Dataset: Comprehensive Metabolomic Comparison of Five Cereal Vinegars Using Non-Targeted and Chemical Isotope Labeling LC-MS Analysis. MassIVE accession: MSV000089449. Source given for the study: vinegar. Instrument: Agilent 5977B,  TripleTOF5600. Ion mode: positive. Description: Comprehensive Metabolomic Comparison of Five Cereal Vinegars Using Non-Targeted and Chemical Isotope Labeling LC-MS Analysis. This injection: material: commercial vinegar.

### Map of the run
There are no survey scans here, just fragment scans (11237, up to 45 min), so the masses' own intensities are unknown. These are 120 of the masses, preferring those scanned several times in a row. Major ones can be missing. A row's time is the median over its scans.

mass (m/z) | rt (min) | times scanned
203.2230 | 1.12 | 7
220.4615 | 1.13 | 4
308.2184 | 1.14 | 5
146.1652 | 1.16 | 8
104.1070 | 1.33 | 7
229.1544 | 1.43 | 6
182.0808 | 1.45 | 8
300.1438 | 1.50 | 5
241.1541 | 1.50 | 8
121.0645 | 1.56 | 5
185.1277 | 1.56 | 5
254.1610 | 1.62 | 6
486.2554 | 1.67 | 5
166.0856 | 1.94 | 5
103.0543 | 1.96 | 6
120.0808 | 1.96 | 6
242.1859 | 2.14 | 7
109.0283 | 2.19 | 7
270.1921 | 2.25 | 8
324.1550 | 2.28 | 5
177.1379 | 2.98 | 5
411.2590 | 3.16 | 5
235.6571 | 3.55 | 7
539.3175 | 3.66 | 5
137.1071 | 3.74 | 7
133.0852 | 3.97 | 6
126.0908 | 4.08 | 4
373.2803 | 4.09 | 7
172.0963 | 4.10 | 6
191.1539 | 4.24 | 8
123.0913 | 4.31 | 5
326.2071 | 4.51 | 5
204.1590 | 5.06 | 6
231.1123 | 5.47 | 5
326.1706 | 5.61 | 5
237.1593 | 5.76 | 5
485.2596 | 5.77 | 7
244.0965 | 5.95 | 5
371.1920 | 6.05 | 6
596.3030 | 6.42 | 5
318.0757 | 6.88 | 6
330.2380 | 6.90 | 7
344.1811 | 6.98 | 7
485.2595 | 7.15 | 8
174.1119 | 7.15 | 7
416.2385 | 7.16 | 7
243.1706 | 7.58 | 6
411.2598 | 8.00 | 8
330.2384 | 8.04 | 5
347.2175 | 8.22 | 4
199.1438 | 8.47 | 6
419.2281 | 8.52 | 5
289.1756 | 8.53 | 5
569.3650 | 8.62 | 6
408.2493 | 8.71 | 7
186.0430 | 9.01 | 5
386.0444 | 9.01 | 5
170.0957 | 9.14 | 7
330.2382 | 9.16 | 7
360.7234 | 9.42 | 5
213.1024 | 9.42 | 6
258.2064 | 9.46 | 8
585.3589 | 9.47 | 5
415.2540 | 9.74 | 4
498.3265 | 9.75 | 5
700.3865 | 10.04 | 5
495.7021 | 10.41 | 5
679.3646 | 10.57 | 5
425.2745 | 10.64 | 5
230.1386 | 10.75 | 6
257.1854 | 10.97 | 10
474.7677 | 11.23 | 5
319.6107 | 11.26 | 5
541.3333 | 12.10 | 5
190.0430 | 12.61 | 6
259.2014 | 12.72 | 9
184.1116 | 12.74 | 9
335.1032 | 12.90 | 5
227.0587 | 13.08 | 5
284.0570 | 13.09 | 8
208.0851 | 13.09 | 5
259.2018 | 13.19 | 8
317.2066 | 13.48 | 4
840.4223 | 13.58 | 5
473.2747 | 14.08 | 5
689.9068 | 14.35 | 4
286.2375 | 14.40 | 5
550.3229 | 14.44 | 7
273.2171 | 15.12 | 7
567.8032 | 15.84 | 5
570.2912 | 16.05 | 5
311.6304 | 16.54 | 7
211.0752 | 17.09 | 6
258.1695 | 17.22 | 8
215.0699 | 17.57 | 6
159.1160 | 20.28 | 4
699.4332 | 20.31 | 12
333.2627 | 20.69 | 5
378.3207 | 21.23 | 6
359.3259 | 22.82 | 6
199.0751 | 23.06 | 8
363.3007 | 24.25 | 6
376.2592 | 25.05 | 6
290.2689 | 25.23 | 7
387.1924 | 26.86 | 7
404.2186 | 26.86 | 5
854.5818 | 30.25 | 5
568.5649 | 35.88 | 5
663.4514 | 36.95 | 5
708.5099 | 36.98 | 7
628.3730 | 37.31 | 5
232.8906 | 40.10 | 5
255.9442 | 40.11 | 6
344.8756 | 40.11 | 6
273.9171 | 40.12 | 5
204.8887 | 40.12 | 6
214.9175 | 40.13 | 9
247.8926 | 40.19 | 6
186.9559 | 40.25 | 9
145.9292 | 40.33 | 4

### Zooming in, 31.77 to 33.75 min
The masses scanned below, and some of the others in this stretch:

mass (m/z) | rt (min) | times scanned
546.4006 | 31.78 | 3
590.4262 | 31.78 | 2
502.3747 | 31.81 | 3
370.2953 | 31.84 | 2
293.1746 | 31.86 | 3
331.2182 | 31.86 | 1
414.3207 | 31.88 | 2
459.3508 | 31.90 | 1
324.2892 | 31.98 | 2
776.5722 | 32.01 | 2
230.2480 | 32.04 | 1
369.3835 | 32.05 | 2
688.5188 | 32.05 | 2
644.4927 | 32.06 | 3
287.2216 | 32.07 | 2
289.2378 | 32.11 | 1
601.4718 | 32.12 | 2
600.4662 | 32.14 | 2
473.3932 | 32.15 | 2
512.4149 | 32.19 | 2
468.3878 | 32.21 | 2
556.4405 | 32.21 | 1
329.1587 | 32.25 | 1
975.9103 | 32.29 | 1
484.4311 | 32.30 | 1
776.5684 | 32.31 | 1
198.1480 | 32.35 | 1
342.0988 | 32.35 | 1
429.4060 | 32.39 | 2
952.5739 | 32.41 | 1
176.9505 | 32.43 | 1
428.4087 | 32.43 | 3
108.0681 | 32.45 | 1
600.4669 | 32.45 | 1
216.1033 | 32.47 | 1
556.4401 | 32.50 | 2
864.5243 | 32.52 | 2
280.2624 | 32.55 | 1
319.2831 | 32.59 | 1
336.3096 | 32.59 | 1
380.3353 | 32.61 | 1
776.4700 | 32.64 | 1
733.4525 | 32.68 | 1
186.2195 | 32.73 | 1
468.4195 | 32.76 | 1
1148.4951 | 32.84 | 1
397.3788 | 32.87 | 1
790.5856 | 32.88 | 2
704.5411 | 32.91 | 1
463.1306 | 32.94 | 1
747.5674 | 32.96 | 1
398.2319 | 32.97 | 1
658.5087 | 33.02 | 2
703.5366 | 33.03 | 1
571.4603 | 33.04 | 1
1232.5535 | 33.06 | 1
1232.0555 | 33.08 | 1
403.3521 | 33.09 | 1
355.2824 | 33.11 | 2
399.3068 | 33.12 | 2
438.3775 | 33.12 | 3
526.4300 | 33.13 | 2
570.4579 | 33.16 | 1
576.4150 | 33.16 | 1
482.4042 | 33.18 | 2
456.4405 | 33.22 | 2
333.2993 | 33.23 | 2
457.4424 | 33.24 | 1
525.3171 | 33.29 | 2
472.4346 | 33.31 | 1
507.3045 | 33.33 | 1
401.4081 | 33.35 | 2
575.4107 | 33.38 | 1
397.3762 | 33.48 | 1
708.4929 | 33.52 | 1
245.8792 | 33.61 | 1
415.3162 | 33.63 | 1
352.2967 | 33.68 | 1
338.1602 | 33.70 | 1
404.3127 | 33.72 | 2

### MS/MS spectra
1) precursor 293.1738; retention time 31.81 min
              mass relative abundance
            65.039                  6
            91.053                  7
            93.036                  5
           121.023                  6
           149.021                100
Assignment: Tentative composition C17H25O4+. This spectrum alone may not be enough to confirm it. Some main peaks are unassigned, so the spectrum may be mixed.

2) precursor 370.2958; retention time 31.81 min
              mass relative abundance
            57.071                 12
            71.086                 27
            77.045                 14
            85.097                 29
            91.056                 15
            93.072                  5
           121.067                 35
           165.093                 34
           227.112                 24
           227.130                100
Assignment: Tentative composition C21H40NO4+. This scan alone may not settle the call.

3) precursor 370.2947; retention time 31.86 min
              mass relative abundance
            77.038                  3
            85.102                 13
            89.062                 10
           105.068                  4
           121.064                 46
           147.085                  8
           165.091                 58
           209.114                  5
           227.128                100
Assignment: C21H40NO4+; most likely C21H36O4 as [M+NH4]+. No structure assigned. Class: Phenol ethers.
Peak assignments: 85.102: C6H13+; 165.091: C10H13O2+; 227.128: C12H19O4+
Ranked candidates for C21H36O4 [M+NH4]+: 0.29 CCCCCCC(C)(C)c1ccc(OCCOCCOCCO)cc1; 0.71 other

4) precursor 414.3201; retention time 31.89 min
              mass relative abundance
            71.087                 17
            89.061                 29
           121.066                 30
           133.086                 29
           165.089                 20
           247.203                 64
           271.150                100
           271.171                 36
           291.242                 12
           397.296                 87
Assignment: Ion formula C23H44NO5+; adduct and structure open. This scan alone may not settle the call.

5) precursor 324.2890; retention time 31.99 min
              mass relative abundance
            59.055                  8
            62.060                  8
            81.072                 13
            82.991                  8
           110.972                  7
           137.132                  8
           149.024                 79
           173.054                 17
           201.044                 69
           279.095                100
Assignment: Tentative composition C20H38NO2+. This spectrum alone may not be enough to confirm it. Some main peaks are unassigned, so the spectrum may be mixed.

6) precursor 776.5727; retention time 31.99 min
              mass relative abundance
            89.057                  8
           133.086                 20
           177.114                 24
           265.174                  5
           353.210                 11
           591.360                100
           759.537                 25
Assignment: C38H82NO14+; most likely C38H78O14 as [M+NH4]+. No structure assigned.
Peak assignments: 133.086: C6H13O3+; 177.114: C8H17O4+; 353.210: C23H29O3+; 591.360: C26H55O14+
Ranked candidates for C38H78O14 [M+NH4]+: 0.21 CCCCCCCCCCCCOCCOCCOCCOCCOCCOCCOCCOCCOCCOCCOCCOCCOCCO; 0.79 other

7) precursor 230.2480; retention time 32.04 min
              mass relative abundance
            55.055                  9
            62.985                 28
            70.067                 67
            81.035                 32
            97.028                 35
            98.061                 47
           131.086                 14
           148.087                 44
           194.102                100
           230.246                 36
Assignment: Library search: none. Formula: undetermined.

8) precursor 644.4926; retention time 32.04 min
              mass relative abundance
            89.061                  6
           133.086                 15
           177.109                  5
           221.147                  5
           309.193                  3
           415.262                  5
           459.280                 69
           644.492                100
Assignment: Tentatively CCCCCCCCCCCCOCCOCCOCCOCCOCCOCCOCCOCCOCCOCCO or a related isomer (C32H66O11, [M+NH4]+).
Peak assignments: 133.086: C6H13O3+; 309.193: C14H29O7+; 459.280: C20H43O11+; 644.492: C32H70NO11+ precursor
Ranked candidates for C32H66O11 [M+NH4]+: 0.35 CCCCCCCCCCCCOCCOCCOCCOCCOCCOCCOCCOCCOCCOCCO; 0.03 CCCCCCCCCCC(C)OCCOCCOCCOCCOCCOCCOCCOCCOCCOCCO (in silico); 0.62 other

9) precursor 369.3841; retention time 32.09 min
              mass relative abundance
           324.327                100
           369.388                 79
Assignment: Likely Stearamidopropyl dimethylamine, CCCCCCCCCCCCCCCCCC(=O)NCCCN(C)C or a close isomer (C23H48N2O, [M+H]+). Class: Fatty Acyls.
Peak assignments: 324.327: C21H42NO+; 369.388: C23H49N2O+ precursor

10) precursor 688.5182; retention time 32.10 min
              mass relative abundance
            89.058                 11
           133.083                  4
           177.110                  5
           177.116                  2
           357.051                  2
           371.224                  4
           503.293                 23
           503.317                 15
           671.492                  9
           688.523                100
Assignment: Tentative composition C34H74NO12+. This scan alone may not settle the call.

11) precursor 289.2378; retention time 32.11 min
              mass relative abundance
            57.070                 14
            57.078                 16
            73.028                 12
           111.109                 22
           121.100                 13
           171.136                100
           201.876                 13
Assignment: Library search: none. Formula: undetermined. Small ions: 73.028 C3H5O2+, 57.070 C4H9+.

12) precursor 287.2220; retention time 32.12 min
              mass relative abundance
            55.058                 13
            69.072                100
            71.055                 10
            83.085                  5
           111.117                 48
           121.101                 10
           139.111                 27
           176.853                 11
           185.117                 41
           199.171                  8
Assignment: Tentative composition C16H31O4+. This ion alone may not settle the call. Some main peaks are unassigned, so the spectrum may be mixed.

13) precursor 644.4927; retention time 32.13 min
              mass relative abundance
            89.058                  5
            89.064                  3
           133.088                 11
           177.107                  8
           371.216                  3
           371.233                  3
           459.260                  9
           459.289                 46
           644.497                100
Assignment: Ion formula C32H70NO11+; adduct and structure open. This scan alone may not settle the call.

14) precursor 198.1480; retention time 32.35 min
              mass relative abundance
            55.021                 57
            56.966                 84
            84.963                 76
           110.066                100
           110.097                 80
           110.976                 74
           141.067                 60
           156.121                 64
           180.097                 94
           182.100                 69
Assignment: Tentative composition C11H20NO2+. Some main peaks are unassigned, so the spectrum may be mixed.

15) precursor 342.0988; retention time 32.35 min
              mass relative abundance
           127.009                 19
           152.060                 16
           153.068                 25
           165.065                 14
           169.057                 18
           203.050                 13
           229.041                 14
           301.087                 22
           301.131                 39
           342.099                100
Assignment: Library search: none. Formula: undetermined.

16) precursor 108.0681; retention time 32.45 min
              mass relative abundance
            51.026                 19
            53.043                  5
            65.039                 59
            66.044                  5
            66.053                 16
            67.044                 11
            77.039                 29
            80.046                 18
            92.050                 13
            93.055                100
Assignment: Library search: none. Formula: undetermined. Small ions: 92.050 C6H6N+, 77.039 C6H5+, 65.039 C5H5+.

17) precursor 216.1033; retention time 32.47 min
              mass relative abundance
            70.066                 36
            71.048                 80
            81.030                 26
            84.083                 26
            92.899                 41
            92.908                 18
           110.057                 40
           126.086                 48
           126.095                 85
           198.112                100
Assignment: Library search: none. Formula: undetermined. Small ions: 70.066 C4H8N+.

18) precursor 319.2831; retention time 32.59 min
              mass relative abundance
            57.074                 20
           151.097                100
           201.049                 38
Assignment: Tentatively Triethylene Glycol Monododecyl Ether, CCCCCCCCCCCCOCCOCCOCCO or a related isomer (C18H38O4, [M+H]+). This ion alone may not settle the call.
Peak assignments: 151.097: C6H15O4+

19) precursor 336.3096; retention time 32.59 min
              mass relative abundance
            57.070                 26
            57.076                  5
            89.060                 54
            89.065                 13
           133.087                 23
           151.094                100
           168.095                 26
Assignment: Elutes with scan 18, and together they fit one molecule, C18H38O4, as [M+H]+ there and [M+NH4]+ here. So this ion is probably C18H42NO4+.

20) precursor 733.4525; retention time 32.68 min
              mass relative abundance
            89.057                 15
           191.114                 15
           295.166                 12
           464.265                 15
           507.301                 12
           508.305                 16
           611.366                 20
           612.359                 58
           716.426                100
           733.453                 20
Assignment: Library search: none. Ranked ion formulas (unconfirmed): C42H61N4O7+ 0.23. Precursor loses NH3 to 716.426.

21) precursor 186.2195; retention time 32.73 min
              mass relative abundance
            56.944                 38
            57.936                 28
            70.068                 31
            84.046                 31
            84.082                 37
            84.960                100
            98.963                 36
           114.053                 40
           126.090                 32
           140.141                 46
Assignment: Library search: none. Formula: undetermined.

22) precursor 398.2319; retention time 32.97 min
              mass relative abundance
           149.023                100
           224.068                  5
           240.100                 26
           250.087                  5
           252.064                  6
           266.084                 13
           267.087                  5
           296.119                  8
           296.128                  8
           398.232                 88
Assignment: [M+H]+, C24H31NO4, CCCCCCOC(=O)c1ccccc1C(=O)c1ccc(N(CC)CC)cc1O, Diethylamino hydroxybenzoyl hexyl benzoate [level 2]. Compound class: Benzenoids / Benzene and substituted derivatives.
Peak assignments: 149.023: C8H5O3+; 296.128: C18H18NO3+ from *C(=O)c1ccccc1C(=O)c1ccc(N(CC)CC)cc1O; 398.232: C24H32NO4+ precursor

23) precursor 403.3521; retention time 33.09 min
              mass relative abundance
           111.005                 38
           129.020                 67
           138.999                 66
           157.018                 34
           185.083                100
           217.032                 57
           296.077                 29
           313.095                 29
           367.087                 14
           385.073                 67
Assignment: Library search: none. Formula: undetermined. Small ions: 129.020 C5H5O4+.

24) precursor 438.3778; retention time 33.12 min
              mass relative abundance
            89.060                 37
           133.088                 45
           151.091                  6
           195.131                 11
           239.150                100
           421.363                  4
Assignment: Ion formula C23H52NO6+; adduct and structure open. Class: Organooxygen compounds.
Peak assignments: 239.150: C10H23O6+

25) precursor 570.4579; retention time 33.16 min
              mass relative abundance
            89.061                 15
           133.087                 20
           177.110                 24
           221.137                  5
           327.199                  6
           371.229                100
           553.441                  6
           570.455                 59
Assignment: C29H64NO9+; most likely C29H60O9 as [M+NH4]+. No structure assigned.
Peak assignments: 89.061: C4H9O2+; 133.087: C6H13O3+; 371.229: C16H35O9+; 570.455: C29H64NO9+ precursor
Ranked candidates for C29H60O9 [M+NH4]+: 0.23 CCCCCCCCCCCC(C)OCCOCCOCCOCCOCCOCCOCCOCCO; 0.06 CCCCCCCCCCCCCOCCOCCOCCOCCOCCOCCOCCOCCO; 0.03 CCCCCCC(CCCCCC)OCCOCCOCCOCCOCCOCCOCCOCCO (in silico); 0.68 other

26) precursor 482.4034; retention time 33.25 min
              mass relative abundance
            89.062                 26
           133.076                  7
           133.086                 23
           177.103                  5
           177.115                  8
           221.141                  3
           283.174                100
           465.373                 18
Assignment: C25H56NO7+; most likely C25H52O7 as [M+NH4]+. No structure assigned. Class: Organooxygen compounds.
Peak assignments: 283.174: C12H27O7+
Ranked candidates for C25H52O7 [M+NH4]+: 0.22 CCCCCCCCCCCCCOCCOCCOCCOCCOCCOCCO; 0.10 CCCCCCCCCCCC(C)OCCOCCOCCOCCOCCOCCO (in silico); 0.68 other

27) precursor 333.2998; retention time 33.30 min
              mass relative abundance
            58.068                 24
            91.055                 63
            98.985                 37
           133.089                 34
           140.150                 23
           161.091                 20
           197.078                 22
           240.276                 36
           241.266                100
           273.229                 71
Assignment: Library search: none. Formula: undetermined. Small ions: 91.055 C7H7+.

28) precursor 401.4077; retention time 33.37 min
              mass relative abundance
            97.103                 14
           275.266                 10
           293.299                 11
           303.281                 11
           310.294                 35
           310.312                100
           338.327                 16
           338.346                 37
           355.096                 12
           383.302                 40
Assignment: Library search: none. Formula: undetermined.

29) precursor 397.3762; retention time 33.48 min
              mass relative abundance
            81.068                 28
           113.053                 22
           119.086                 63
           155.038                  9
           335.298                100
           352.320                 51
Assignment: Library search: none. Formula: undetermined. Precursor loses C2H7N to 352.320. Small ions: 119.086 C9H11+.

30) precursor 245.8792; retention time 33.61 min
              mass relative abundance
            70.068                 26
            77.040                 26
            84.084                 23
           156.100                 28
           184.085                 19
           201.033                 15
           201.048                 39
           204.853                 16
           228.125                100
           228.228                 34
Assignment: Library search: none. Formula: undetermined.

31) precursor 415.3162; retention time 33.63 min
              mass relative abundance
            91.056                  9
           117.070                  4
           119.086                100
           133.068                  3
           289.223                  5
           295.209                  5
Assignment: Ion formula C27H43O3+; adduct and structure open.
Peak assignments: 117.070: C9H9+; 119.086: C9H11+
Ranked candidates: 0.15 3beta-HYDROXYISOALLOSPIROST-9(11)-ENE, CC1CCC2(OC1)OC1CC3C4CCC5CC(O)CCC5(C)C4=CCC3(C)C1C2C as [M+H]+; 0.04 Delta4-dafachronate, CC(CCCC(C)C1CCC2C3CCC4=CC(=O)CCC4(C)C3CCC12C)C(=O)O as [M+H]+; 0.03 CCC1C(O)C2C(CC(O)C3(C)C(C(C)CC(C)C(=O)O)CCC23)C2(C)CCC(O)CC12 as [M+H-2H2O]+; 0.78 other

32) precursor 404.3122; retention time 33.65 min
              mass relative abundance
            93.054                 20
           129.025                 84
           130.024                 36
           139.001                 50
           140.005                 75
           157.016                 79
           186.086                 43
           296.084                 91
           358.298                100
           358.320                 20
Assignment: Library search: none. Formula: undetermined. Small ions: 93.054 C3H9O3+.

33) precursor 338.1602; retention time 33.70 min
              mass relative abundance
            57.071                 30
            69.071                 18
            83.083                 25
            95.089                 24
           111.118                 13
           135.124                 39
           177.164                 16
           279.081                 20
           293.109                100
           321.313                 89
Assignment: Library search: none. Formula: undetermined. Small ions: 111.118 C8H15+.

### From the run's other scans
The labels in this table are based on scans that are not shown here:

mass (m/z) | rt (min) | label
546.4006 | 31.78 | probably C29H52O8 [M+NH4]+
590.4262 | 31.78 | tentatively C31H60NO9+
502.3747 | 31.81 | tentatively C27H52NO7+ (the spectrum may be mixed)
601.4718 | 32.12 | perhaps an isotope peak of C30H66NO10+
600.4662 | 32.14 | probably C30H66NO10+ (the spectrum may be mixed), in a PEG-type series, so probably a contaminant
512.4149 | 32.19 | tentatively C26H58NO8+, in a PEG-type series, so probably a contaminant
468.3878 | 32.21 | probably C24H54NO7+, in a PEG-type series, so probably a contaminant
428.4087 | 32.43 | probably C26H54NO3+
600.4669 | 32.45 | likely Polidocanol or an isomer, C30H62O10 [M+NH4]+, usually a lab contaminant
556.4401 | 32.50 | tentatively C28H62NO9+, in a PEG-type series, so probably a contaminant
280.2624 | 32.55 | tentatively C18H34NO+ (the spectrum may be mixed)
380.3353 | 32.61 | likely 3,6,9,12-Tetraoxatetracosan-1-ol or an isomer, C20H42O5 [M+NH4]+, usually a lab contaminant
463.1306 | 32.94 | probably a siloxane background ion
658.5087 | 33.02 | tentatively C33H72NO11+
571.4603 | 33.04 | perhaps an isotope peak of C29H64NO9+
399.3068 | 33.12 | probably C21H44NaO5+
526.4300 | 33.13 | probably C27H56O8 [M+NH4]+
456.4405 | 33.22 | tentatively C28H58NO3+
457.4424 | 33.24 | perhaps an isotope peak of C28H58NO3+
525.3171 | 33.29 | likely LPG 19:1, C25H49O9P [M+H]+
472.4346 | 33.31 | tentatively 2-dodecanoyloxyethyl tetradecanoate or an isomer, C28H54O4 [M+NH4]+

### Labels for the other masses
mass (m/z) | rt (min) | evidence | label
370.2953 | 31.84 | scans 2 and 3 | probably C21H36O4 [M+NH4]+
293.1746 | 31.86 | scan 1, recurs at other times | tentatively C17H25O4+ (the spectrum may be mixed) (perhaps background, or a peak's tail)
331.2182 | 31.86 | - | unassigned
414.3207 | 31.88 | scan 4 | probably C23H44NO5+
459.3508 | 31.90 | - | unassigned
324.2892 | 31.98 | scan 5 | tentatively C20H38NO2+ (the spectrum may be mixed)
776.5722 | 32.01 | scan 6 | probably C38H78O14 [M+NH4]+
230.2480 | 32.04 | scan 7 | unassigned
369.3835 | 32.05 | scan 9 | likely Stearamidopropyl dimethylamine or an isomer, C23H48N2O [M+H]+, usually a lab contaminant
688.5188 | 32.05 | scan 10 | tentatively C34H74NO12+, in a PEG-type series, so probably a contaminant
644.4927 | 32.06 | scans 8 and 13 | tentatively CCCCCCCCCCCCOCCOCCOCCOCCOCCOCCOCCOCCOCCOCCO or an isomer, C32H66O11 [M+NH4]+, usually a lab contaminant
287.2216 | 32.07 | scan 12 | tentatively C16H31O4+ (the spectrum may be mixed)
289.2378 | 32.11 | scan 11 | unassigned
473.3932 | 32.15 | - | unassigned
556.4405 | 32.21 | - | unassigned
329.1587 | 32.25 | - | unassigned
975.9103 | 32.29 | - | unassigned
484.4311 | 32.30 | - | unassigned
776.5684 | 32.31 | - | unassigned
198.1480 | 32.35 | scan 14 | tentatively C11H20NO2+ (the spectrum may be mixed)
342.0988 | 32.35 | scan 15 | unassigned
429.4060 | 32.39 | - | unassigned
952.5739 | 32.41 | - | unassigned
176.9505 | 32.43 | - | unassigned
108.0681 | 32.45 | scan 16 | unassigned
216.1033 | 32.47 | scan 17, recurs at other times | unassigned (perhaps background, or a peak's tail)
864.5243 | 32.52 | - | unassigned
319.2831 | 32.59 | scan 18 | tentatively Triethylene Glycol Monododecyl Ether or an isomer, C18H38O4 [M+H]+, usually a lab contaminant
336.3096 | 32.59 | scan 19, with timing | probably [M+NH4]+ of the molecule that gives 319.2831 (tentatively Triethylene Glycol Monododecyl Ether or an isomer), usually a lab contaminant
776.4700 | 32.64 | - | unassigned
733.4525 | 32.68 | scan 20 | unassigned
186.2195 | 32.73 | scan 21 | unassigned
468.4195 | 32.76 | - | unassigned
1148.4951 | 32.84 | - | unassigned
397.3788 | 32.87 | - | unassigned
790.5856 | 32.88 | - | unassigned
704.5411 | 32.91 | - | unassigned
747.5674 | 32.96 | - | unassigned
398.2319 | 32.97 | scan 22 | putatively Diethylamino hydroxybenzoyl hexyl benzoate, C24H31NO4 [M+H]+
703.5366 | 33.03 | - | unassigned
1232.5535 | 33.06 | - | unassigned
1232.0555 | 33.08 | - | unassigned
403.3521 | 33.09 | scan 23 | unassigned
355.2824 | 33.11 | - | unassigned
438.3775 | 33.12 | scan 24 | C23H52NO6+
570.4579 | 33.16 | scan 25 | probably C29H60O9 [M+NH4]+
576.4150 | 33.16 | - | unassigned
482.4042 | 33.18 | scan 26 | probably C25H52O7 [M+NH4]+
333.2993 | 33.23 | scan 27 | unassigned
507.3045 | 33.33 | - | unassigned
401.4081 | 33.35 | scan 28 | unassigned
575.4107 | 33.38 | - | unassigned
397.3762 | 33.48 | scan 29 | unassigned
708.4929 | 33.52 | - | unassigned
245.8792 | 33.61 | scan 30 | unassigned
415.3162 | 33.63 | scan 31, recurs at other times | C27H43O3+ (perhaps background, or a peak's tail)
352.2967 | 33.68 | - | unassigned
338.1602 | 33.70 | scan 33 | unassigned
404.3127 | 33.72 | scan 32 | unassigned

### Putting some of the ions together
- At 32.59 min, 2 masses probably come from one molecule, tentatively Triethylene Glycol Monododecyl Ether or an isomer (C18H38O4), usually a lab contaminant: 319.2831 [M+H]+ and 336.3096 [M+NH4]+.